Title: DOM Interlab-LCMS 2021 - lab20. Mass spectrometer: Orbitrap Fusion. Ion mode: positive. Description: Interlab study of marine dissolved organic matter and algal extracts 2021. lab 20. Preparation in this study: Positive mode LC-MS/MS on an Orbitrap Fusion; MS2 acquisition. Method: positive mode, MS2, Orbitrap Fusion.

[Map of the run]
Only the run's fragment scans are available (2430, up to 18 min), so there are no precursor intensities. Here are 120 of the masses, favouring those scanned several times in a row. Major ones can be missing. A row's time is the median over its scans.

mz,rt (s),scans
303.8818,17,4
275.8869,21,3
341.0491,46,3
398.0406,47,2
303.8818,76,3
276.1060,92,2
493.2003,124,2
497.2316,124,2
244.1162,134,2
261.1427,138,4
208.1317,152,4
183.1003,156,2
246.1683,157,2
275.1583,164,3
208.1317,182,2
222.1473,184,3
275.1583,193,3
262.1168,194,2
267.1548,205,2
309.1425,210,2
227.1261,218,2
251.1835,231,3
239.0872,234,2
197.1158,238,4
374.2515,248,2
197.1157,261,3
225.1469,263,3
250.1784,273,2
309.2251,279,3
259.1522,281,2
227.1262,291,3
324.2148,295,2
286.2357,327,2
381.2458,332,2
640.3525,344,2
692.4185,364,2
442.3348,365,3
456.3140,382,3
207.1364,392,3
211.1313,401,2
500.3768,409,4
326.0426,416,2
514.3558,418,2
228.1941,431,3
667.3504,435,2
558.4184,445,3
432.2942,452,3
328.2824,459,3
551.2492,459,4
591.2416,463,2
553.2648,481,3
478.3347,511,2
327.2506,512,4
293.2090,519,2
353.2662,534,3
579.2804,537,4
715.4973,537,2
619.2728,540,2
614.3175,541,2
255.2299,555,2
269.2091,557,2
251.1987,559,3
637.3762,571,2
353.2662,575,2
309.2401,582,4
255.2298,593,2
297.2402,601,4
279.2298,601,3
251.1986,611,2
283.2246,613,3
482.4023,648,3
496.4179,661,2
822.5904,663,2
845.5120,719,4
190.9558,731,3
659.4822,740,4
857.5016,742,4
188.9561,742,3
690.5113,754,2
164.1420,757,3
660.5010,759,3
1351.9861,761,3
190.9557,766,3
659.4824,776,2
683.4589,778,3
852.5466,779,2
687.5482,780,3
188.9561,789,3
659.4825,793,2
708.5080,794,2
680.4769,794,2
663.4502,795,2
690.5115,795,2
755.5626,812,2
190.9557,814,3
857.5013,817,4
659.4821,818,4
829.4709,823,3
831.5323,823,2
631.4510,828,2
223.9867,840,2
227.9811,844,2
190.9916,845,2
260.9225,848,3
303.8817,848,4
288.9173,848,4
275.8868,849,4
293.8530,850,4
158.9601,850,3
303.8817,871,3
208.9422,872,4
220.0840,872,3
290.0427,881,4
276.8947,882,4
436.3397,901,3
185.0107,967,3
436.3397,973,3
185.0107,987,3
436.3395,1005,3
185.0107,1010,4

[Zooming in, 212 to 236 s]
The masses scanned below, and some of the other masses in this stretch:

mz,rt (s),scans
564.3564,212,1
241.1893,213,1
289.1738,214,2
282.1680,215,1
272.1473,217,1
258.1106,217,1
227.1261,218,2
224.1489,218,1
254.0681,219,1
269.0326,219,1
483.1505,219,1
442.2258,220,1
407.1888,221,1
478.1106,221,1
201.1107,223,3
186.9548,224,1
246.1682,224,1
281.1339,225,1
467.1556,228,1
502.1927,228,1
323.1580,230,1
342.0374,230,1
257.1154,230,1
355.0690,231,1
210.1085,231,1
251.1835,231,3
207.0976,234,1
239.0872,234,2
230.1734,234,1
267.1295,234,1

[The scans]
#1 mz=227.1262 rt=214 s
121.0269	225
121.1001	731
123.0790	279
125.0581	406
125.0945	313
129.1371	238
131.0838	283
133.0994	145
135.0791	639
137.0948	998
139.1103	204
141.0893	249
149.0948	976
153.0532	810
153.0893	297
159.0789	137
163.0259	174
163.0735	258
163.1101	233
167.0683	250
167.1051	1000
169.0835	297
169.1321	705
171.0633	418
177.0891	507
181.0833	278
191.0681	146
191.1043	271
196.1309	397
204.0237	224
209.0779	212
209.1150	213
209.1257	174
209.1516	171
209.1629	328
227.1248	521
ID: Ion C12H19O4+, likely [M+H]+ of C12H18O4; structure open.
Peak assignments:
- m/z 227.1248 C12H19O4+ precursor
- m/z 209.1150 C12H17O3+
- m/z 191.1043 C12H15O2+
- m/z 181.0833 C10H13O3+
- m/z 177.0891 C11H13O2+
- m/z 171.0633 C8H11O4+
- m/z 169.0835 C9H13O3+
- m/z 167.1051 C10H15O2+
- m/z 167.0683 C9H11O3+
- m/z 163.1101 C11H15O+
- m/z 163.0735 C10H11O2+
- m/z 159.0789 C11H11O+
- m/z 153.0893 C9H13O2+
- m/z 153.0532 C8H9O3+
- m/z 149.0948 C10H13O+
- m/z 141.0893 C8H13O2+
- m/z 139.1103 C9H15O+
- m/z 137.0948 C9H13O+
- m/z 135.0791 C9H11O+
- m/z 133.0994 C10H13+
- m/z 131.0838 C10H11+
- m/z 125.0945 C8H13O+
- m/z 125.0581 C7H9O2+
- m/z 123.0790 C8H11O+
- m/z 121.1001 C9H13+
- m/z 121.0269 C7H5O2+

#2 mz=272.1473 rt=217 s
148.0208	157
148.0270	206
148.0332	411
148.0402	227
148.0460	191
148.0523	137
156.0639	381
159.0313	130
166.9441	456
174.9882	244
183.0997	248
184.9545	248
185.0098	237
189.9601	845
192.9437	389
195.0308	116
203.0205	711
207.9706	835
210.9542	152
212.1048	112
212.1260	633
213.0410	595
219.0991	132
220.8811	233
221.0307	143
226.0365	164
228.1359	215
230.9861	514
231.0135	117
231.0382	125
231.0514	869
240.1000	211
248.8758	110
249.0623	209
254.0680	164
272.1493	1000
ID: Neutral losses: C2H4O2 to 212.1260. Fragments with one fitting formula: 156.0639 C7H10NO3+. Formula: undetermined. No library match.

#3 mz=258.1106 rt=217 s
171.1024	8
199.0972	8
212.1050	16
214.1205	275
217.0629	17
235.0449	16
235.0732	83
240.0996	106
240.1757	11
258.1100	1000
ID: Ion C15H16NO3+, likely [M+H]+ of C15H15NO3; structure open.
Structure candidates for C15H15NO3 [M+H]+, most likely first:
- 21% CCn1c2c(c3cc(C(=O)O)ccc31)CCCC2=O
- 79% something else
Peak assignments:
- m/z 258.1100 C15H16NO3+ precursor
- m/z 240.0996 C15H14NO2+
- m/z 214.1205 C14H16NO+
- m/z 212.1050 C14H14NO+

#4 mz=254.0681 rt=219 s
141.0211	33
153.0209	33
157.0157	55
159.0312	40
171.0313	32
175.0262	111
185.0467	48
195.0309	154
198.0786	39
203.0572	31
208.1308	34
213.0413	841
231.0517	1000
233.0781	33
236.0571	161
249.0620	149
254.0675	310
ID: Reads as metal adduct ion.

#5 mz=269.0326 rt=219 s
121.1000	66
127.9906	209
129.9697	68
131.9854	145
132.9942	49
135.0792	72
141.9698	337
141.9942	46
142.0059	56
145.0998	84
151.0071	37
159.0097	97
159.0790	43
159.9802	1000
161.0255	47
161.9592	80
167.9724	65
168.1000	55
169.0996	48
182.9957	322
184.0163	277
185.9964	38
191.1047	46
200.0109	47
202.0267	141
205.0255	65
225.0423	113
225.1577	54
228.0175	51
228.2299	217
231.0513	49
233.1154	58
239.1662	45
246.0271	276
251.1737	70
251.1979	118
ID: Probably not a sample metabolite as such: iron adduct ion, FeC10H15NO4+.

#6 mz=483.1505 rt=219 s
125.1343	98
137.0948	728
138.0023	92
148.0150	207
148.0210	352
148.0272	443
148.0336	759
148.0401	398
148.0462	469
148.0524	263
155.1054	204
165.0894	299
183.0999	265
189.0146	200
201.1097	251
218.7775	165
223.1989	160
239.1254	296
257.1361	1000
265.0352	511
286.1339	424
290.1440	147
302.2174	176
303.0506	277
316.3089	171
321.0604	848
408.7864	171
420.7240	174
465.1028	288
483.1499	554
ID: Fragments with one fitting formula: 165.0894 C10H13O2+, 155.1054 C9H15O2+, 137.0948 C9H13O+. Formula: undetermined. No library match.

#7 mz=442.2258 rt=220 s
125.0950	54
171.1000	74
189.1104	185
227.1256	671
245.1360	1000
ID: Tentatively the lipid MGMG 9:1;O2 (C18H32O11, [M+NH4]+).
Peak assignments:
- m/z 245.1360 C12H21O5+
- m/z 227.1256 C12H19O4+
- m/z 189.1104 C9H17O4+
- m/z 171.1000 C9H15O3+
- m/z 125.0950 C8H13O+

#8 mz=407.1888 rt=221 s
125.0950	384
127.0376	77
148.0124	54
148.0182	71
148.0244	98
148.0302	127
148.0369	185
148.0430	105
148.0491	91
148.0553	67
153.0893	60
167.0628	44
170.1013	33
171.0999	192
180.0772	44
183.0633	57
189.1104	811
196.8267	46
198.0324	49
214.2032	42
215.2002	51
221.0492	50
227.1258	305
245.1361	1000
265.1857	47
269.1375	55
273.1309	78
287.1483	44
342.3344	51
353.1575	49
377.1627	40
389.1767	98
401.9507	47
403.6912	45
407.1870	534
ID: Comes out with scan 7, and together they fit one molecule, C18H32O11, as [M+NH4]+ there and [M+H-H2O]+ here. Without that clue: Neutral losses: C6H10O5 to 245.1361, C6H12O6 to 227.1258. Fragments with one fitting formula: 171.0999 C9H15O3+, 127.0376 C6H7O3+, 125.0950 C8H13O+. Formula: undetermined. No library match.

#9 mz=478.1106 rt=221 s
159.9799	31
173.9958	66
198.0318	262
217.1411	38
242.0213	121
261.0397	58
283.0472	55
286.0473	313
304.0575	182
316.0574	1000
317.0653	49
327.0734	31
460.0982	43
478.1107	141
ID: Probably not a sample metabolite as such: iron adduct ion, FeC18H30O11+.

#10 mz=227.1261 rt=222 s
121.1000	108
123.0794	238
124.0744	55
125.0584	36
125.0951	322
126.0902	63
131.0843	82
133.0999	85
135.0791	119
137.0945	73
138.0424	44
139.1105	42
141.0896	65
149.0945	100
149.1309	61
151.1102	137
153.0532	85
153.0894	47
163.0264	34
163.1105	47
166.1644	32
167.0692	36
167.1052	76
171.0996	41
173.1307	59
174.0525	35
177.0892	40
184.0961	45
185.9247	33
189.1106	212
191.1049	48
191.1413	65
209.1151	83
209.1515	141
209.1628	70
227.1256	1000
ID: Ion formula C12H19O4+; adduct and structure open.
Peak assignments:
- m/z 227.1256 C12H19O4+ precursor
- m/z 209.1151 C12H17O3+
- m/z 191.1049 C12H15O2+
- m/z 189.1106 C9H17O4+
- m/z 177.0892 C11H13O2+
- m/z 171.0996 C9H15O3+
- m/z 167.1052 C10H15O2+
- m/z 167.0692 C9H11O3+
- m/z 163.1105 C11H15O+
- m/z 153.0894 C9H13O2+
- m/z 153.0532 C8H9O3+
- m/z 151.1102 C10H15O+
- m/z 149.1309 C11H17+
- m/z 149.0945 C10H13O+
- m/z 141.0896 C8H13O2+
- m/z 139.1105 C9H15O+
- m/z 137.0945 C9H13O+
- m/z 135.0791 C9H11O+
- m/z 133.0999 C10H13+
- m/z 131.0843 C10H11+
- m/z 125.0951 C8H13O+
- m/z 125.0584 C7H9O2+
- m/z 123.0794 C8H11O+
- m/z 121.1000 C9H13+

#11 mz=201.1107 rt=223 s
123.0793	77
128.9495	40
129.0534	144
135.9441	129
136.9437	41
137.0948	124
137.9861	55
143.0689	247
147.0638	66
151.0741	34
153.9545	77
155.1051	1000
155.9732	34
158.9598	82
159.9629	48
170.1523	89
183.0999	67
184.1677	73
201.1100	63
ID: Ion C10H17O4+, likely [M+H]+ of C10H16O4; structure open.
Peak assignments:
- m/z 201.1100 C10H17O4+ precursor
- m/z 183.0999 C10H15O3+
- m/z 155.1051 C9H15O2+
- m/z 147.0638 C6H11O4+
- m/z 143.0689 C7H11O3+
- m/z 137.0948 C9H13O+
- m/z 129.0534 C6H9O3+
- m/z 123.0793 C8H11O+

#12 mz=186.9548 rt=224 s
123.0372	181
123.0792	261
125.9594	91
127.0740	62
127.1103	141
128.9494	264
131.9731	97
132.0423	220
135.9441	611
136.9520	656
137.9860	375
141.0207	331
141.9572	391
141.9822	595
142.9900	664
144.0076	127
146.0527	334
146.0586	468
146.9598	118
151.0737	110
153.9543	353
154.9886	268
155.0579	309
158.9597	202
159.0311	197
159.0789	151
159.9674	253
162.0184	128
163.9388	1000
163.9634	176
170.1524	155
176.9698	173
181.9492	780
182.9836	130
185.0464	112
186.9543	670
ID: Reads as inorganic or metal-containing ion.

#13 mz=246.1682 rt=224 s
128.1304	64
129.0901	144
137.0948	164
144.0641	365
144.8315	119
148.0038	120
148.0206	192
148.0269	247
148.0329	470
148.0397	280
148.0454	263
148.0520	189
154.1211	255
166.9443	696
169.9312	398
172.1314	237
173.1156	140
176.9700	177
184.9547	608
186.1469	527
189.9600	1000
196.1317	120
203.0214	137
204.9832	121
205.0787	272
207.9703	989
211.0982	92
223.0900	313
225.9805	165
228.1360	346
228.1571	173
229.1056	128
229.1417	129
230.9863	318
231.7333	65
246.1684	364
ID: Tentative composition C12H24NO4+.

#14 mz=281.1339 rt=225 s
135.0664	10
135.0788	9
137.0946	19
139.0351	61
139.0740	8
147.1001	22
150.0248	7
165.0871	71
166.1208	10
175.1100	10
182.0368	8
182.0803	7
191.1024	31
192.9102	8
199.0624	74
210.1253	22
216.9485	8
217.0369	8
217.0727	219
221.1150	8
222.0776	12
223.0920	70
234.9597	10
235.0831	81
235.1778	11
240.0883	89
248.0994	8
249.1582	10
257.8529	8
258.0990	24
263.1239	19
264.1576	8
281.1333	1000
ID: Fragments with one fitting formula: 147.1001 C7H15O3+, 137.0946 C9H13O+. Formula: undetermined. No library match.

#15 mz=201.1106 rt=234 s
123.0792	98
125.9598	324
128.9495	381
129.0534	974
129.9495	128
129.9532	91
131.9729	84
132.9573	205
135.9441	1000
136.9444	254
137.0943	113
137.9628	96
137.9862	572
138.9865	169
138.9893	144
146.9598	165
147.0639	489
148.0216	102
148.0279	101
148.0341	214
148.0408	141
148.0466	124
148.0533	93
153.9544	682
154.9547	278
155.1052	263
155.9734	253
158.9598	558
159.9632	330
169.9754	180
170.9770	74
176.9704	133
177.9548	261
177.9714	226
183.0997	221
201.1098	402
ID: Ion C10H17O4+, likely [M+H]+ of C10H16O4; structure open. Much of the strong signal is not assigned to this ion.

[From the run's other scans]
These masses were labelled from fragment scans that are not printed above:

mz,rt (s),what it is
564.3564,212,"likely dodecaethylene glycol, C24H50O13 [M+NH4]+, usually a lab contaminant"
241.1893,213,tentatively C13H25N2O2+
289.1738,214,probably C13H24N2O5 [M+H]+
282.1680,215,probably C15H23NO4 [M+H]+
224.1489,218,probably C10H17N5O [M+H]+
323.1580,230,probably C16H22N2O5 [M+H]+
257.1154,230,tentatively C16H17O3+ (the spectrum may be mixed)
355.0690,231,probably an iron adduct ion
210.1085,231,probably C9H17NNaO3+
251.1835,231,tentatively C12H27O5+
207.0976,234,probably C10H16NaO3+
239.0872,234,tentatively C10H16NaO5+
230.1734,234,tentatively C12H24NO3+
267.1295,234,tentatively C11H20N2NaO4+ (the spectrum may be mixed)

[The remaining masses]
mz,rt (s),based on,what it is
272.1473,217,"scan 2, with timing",probably [M+H-NH3]+ of the molecule that gives 289.1738 (C13H24N2O5)
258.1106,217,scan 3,probably C15H15NO3 [M+H]+
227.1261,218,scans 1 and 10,probably C12H18O4 [M+H]+
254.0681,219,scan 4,probably a metal adduct ion
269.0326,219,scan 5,probably an iron adduct ion
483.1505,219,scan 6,unknown
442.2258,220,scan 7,"tentatively MGMG 9:1;O2, C18H32O11 [M+NH4]+"
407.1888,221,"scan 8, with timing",probably [M+H-H2O]+ of the molecule that gives 442.2258 (tentatively MGMG 9:1;O2)
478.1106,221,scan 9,probably an iron adduct ion
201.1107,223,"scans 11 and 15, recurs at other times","probably C10H16O4 [M+H]+ (perhaps background, or a peak's tail)"
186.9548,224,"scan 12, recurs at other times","probably an inorganic or metal-containing ion (perhaps background, or a peak's tail)"
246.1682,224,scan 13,tentatively C12H24NO4+
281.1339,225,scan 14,unknown
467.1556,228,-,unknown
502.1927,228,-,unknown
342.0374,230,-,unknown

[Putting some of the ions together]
- At 214 s, 2 masses probably come from one molecule, C13H24N2O5: 289.1738 [M+H]+ and 272.1473 [M+H-NH3]+.
- At 220 s, 2 masses probably come from one molecule, tentatively MGMG 9:1;O2 (C18H32O11): 442.2258 [M+NH4]+ and 407.1888 [M+H-H2O]+.